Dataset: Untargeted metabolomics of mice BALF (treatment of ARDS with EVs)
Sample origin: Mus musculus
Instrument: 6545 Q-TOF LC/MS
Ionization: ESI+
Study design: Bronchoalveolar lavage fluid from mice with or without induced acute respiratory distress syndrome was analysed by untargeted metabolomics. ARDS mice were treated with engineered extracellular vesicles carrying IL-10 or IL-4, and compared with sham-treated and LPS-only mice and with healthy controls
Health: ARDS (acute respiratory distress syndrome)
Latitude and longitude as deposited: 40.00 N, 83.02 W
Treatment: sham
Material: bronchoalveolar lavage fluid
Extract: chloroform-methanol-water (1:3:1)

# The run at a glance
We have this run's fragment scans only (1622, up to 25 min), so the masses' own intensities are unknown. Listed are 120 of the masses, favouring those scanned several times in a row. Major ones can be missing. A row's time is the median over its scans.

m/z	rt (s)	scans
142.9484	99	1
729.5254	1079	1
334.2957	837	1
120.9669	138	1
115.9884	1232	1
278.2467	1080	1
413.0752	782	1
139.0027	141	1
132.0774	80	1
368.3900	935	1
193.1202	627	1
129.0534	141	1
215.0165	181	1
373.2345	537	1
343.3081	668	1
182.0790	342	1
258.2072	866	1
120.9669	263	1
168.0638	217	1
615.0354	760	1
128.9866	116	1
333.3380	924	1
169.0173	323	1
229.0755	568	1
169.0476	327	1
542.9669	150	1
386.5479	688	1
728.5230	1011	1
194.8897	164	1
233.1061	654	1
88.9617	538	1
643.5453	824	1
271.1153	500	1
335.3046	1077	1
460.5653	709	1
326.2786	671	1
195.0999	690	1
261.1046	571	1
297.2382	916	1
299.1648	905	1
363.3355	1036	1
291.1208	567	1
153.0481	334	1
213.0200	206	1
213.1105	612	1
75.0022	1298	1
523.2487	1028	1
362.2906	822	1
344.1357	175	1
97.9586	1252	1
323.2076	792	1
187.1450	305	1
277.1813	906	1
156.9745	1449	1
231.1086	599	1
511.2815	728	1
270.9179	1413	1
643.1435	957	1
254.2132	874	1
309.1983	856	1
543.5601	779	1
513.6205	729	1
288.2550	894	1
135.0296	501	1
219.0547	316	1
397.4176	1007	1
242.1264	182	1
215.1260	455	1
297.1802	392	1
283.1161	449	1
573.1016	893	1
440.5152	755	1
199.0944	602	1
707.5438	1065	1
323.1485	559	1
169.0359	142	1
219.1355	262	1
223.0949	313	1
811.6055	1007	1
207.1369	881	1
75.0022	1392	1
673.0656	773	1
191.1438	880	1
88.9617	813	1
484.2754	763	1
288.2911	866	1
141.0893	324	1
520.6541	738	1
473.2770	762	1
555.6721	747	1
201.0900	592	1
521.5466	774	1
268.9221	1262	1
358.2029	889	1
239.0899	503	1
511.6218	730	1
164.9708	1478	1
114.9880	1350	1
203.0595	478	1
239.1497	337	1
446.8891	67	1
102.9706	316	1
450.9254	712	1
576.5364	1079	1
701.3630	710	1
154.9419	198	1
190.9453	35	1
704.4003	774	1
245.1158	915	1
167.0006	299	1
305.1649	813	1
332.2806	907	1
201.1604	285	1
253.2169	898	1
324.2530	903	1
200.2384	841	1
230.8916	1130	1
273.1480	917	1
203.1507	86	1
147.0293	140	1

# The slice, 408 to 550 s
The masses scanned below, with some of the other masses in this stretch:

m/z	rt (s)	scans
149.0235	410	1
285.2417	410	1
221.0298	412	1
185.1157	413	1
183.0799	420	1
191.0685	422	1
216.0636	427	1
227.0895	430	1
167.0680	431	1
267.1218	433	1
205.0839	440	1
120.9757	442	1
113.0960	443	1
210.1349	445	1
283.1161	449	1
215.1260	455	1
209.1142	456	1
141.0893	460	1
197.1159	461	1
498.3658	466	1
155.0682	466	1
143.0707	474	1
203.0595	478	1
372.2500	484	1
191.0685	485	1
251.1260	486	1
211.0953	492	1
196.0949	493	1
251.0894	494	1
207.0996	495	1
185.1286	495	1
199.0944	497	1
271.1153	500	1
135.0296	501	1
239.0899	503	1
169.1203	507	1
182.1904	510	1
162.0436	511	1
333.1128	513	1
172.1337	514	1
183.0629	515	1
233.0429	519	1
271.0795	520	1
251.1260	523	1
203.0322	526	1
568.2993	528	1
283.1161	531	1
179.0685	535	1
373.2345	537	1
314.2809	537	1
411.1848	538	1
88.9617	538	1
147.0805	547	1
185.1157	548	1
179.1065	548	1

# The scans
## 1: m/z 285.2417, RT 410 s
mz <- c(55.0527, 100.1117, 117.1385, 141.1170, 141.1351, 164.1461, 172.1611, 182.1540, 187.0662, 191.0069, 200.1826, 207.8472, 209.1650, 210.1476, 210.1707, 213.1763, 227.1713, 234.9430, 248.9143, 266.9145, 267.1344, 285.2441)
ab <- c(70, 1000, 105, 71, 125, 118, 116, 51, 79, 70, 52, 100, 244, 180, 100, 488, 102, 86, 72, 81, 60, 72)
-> No confident match or formula.

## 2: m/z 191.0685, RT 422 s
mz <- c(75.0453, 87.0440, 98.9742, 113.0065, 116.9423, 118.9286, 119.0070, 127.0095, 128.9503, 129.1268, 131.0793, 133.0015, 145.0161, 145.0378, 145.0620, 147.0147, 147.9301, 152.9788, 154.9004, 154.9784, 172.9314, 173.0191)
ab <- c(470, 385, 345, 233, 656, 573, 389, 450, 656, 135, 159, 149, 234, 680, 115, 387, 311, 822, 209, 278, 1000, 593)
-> Mass differences fit CH2O2 to 145.0620.

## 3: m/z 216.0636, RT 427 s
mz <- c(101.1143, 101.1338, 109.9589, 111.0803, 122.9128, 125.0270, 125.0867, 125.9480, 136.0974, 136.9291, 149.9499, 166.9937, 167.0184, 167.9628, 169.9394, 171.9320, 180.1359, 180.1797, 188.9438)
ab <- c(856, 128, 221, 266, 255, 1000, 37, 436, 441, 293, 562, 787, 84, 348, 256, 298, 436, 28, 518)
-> Tentative composition C10H11NNaO3+. Another ion of the same compound would help confirm this. Much of the strong signal is not assigned to this ion.

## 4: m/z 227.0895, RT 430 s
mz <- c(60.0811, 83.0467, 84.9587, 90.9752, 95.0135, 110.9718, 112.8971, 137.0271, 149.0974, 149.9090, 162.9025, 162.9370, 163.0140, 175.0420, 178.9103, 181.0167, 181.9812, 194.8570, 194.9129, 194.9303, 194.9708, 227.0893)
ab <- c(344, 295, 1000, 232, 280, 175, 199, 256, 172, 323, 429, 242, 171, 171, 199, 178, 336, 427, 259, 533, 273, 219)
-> Not annotated.

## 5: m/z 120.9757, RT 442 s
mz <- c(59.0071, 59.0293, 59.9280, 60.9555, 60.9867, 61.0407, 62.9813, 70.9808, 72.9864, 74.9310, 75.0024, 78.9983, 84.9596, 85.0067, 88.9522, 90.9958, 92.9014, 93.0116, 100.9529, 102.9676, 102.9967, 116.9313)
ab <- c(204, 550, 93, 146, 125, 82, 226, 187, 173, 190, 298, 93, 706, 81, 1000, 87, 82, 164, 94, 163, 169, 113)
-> Reads as inorganic or metal-containing ion.

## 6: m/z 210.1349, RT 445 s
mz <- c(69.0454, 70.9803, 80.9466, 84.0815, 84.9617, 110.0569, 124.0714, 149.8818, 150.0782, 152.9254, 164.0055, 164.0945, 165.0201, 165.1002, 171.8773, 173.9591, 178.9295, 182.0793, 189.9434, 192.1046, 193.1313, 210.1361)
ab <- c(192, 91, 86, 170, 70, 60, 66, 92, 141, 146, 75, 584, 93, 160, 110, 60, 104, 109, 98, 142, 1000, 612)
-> [M+H]+ of C9H15N5O; best candidate, uncertain: minoxidil, N=c1nc(N2CCCCC2)cc(N)n1O. Class: Organonitrogen compounds.
Chance of each structure for C9H15N5O [M+H]+: 74% minoxidil, N=c1nc(N2CCCCC2)cc(N)n1O | 26% none of these
Peak formulas, by exact mass: 210.1361 = C9H16N5O+ (precursor) | 193.1313 = C9H15N5+• | 150.0782 = C6H8N5+ loss of C3H8O | 84.0815 = C5H10N+ | 69.0454 = C3H5N2+

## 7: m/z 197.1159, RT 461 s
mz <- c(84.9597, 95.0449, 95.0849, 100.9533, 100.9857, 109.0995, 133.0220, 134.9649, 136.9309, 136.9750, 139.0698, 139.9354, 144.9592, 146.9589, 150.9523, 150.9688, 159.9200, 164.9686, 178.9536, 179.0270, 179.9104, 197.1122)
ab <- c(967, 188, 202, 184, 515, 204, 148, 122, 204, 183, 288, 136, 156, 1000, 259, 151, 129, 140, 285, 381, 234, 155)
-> Tentative composition C9H18NaO3+. The call may need more than this one scan. Much of the strong signal is not assigned to this ion.

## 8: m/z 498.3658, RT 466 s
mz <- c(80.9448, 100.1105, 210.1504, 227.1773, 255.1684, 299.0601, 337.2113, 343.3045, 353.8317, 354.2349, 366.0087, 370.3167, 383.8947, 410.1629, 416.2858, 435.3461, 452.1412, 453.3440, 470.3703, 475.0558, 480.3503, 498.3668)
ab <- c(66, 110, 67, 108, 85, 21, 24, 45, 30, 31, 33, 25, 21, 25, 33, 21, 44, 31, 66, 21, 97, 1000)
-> Mass differences fit CO to 470.3703, CH3NO to 453.3440.

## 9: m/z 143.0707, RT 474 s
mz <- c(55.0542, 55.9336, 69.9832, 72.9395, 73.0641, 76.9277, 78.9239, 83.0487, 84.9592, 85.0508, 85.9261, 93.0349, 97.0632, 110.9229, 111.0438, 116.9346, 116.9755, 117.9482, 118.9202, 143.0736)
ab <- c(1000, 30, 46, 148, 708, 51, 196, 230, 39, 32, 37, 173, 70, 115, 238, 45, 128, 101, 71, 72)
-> Composition C7H11O3+; not identified further.
Peak formulas, by exact mass: 111.0438 = C6H7O2+ loss of CH4O | 83.0487 = C5H7O+ loss of C2H4O2 | 73.0641 = C4H9O+ loss of C3H2O2 | 55.0542 = C4H7+ loss of C3H4O3

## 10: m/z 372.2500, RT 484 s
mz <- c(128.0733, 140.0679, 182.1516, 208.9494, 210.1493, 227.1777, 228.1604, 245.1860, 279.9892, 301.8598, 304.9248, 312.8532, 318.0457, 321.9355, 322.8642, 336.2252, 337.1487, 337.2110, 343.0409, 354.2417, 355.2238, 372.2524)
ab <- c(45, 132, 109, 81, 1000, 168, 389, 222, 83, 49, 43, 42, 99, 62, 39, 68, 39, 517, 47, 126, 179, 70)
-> Mass differences fit NH3 to 355.2238, H2O + NH3 to 337.2110. Ranked ion formulas (unconfirmed): C18H34N3O5+, score 0.93. If right, neutral C18H33N3O5, [M+H]+. Assuming C18H34N3O5+: peaks explained: 355.2238 C18H31N2O5+, 337.2110 C18H29N2O4+, 245.1860 C12H25N2O3+, 228.1604 C12H22NO3+, 210.1493 C12H20NO2+.

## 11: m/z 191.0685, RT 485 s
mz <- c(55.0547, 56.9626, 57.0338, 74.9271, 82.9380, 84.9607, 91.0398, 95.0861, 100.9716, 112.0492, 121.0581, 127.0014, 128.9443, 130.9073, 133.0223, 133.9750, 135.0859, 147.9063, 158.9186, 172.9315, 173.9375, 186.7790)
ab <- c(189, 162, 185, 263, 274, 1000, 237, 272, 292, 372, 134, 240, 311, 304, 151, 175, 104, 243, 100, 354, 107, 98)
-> Unassigned.

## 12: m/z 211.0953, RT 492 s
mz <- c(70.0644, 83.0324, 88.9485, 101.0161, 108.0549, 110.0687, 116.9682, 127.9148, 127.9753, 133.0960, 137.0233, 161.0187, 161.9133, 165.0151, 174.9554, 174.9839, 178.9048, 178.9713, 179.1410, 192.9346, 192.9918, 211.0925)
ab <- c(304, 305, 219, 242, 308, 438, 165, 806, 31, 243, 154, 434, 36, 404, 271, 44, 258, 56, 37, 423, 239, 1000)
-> Unassigned.

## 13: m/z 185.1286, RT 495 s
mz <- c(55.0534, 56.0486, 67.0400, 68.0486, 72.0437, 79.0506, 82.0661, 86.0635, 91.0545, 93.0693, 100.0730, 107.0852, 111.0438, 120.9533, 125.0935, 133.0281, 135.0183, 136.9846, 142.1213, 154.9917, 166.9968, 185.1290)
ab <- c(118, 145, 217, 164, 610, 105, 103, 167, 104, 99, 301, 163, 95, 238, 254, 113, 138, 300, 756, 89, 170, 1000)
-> Ion C9H17N2O2+, likely [M+H]+ of C9H16N2O2; structure open.

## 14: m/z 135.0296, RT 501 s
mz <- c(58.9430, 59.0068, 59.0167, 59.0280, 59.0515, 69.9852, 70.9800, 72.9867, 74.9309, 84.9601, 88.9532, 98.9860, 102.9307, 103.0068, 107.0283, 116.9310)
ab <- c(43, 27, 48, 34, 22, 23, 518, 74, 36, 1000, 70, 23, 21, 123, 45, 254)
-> Reads as inorganic or metal-containing ion.

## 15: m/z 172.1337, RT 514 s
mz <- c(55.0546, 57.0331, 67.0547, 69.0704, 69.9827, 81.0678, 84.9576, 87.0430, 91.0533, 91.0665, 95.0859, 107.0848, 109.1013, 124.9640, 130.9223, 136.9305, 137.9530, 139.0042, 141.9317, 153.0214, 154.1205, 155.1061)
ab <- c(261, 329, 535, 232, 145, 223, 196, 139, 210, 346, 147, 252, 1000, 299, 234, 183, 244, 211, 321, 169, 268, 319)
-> Composition C9H18NO2+; not identified further.
Peak formulas, by exact mass: 155.1061 = C9H15O2+ loss of NH3 | 109.1013 = C8H13+ loss of CH5NO2 | 107.0848 = C8H11+ | 95.0859 = C7H11+ loss of C2H7NO2 | 91.0533 = C7H7+ | 87.0430 = C4H7O2+ loss of C5H11N | 69.0704 = C5H9+ | 67.0547 = C5H7+ | 57.0331 = C3H5O+ | 55.0546 = C4H7+

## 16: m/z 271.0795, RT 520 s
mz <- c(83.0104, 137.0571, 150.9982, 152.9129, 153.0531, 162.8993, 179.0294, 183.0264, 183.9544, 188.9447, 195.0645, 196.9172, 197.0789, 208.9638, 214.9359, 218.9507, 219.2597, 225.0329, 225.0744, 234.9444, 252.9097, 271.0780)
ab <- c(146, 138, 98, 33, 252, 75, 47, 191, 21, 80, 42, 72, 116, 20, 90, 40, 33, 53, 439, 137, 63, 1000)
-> Tentative composition C10H16NaO7+.
Peak formulas, by exact mass: 271.0780 = C10H16NaO7+ (precursor) | 225.0744 = C9H14NaO5+ loss of CH2O2 | 197.0789 = C8H14NaO4+ loss of C2H2O3 | 195.0645 = C10H11O4+ | 183.0264 = C6H8NaO5+ loss of C4H8O2 | 153.0531 = C6H10NaO3+ | 137.0571 = C6H10NaO2+ | 83.0104 = C2H4NaO2+

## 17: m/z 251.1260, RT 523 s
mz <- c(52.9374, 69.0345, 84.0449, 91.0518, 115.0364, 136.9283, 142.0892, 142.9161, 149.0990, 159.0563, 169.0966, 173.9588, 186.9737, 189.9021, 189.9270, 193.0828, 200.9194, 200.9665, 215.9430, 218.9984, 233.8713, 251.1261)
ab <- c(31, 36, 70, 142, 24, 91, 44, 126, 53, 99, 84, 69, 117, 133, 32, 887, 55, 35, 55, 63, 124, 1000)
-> Tentative composition C12H20NaO4+.
Peak formulas, by exact mass: 251.1261 = C12H20NaO4+ (precursor) | 193.0828 = C9H14NaO3+ loss of C3H6O | 69.0345 = C4H5O+

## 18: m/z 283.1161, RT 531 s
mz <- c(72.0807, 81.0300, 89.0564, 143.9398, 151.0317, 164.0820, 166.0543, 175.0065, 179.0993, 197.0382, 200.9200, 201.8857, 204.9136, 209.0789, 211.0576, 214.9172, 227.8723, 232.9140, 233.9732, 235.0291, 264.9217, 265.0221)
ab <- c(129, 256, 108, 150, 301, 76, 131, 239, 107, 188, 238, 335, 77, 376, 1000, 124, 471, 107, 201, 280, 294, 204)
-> Tentative composition C12H20NaO6+. Much of the strong signal is not assigned to this ion.

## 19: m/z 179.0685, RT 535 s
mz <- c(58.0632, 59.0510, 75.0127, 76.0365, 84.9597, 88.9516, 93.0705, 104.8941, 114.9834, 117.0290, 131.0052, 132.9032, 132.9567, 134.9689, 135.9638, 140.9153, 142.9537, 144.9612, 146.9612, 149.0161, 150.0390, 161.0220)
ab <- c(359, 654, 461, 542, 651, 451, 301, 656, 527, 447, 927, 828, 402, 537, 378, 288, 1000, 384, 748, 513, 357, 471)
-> Tentative composition C8H12NaO3+. Another ion of the same compound would help confirm this. Much of the strong signal is not assigned to this ion.

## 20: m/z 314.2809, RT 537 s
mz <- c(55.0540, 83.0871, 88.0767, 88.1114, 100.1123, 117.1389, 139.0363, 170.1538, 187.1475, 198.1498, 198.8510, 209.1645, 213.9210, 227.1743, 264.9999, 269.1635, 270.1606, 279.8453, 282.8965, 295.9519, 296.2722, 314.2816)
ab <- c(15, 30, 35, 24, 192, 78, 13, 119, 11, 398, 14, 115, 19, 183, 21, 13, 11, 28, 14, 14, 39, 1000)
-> Ion C17H36N3O2+, likely [M+H]+ of C17H35N3O2; structure open.
Chance of each structure for C17H35N3O2 [M+H]+: 20% CCCCCNC(=O)CCCCC(=O)NCCCCCCN (in silico) | 80% none of these
Peak formulas, by exact mass: 314.2816 = C17H36N3O2+ (precursor) | 227.1743 = C12H23N2O2+ loss of C5H13N | 198.1498 = C11H20NO2+ | 170.1538 = C10H20NO+ | 117.1389 = C6H17N2+ | 100.1123 = C6H14N+ | 88.1114 = C5H14N+ | 88.0767 = C4H10NO+

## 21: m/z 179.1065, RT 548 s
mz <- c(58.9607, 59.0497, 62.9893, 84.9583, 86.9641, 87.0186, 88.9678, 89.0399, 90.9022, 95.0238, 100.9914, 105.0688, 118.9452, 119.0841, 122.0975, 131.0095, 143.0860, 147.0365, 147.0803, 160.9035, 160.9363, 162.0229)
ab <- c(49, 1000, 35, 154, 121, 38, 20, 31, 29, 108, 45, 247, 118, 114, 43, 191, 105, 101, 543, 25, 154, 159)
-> Ion C11H15O2+, likely [M+H]+ of C11H14O2; structure open.
Chance of each structure for C11H14O2 [M+H]+: 25% Methyl 4-phenylbutanoate, COC(=O)CCCc1ccccc1 | 4% 1-methoxy-4-propan-2-ylbicyclo[3.2.0]hepta-3,6-dien-2-one, COC12C=CC1C(C(C)C)=CC2=O | 71% none of these
Peak formulas, by exact mass: 147.0803 = C10H11O+ loss of CH4O | 143.0860 = C11H11+ loss of 2 H2O | 105.0688 = C8H9+ loss of C3H6O2 | 59.0497 = C3H7O+

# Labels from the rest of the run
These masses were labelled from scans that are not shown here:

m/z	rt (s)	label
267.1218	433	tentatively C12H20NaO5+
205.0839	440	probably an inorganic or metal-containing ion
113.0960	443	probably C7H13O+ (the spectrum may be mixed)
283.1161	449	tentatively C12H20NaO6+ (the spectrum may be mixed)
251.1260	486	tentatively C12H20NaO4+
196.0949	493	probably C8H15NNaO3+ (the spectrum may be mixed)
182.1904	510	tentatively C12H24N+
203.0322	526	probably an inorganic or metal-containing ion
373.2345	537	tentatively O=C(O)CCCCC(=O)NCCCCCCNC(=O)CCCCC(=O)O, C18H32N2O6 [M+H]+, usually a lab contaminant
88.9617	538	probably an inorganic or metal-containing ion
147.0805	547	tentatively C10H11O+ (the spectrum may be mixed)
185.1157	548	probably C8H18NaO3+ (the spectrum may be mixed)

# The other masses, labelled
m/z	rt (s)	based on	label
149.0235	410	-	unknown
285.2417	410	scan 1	unknown
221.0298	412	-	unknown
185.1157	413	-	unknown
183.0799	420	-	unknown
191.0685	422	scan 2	unknown
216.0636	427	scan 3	tentatively C10H11NNaO3+ (the spectrum may be mixed)
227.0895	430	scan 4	unknown
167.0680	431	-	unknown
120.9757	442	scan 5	probably an inorganic or metal-containing ion
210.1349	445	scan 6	tentatively minoxidil, C9H15N5O [M+H]+
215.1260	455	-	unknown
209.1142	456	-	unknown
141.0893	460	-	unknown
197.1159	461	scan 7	tentatively C9H18NaO3+ (the spectrum may be mixed)
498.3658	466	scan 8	unknown
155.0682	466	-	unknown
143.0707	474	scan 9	C7H11O3+
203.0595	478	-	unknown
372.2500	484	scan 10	unknown
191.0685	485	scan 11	unknown
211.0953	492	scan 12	unknown
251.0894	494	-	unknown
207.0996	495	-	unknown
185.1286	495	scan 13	probably C9H16N2O2 [M+H]+
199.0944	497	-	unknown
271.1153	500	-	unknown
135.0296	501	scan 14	probably an inorganic or metal-containing ion
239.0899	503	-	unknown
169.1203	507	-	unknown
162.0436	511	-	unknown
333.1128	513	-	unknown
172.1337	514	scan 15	C9H18NO2+
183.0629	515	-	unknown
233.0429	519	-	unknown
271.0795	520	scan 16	tentatively C10H16NaO7+
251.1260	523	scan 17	tentatively C12H20NaO4+
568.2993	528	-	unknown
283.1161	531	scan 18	tentatively C12H20NaO6+ (the spectrum may be mixed)
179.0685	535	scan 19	tentatively C8H12NaO3+ (the spectrum may be mixed)
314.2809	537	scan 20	probably C17H35N3O2 [M+H]+
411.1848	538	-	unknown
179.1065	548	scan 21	probably C11H14O2 [M+H]+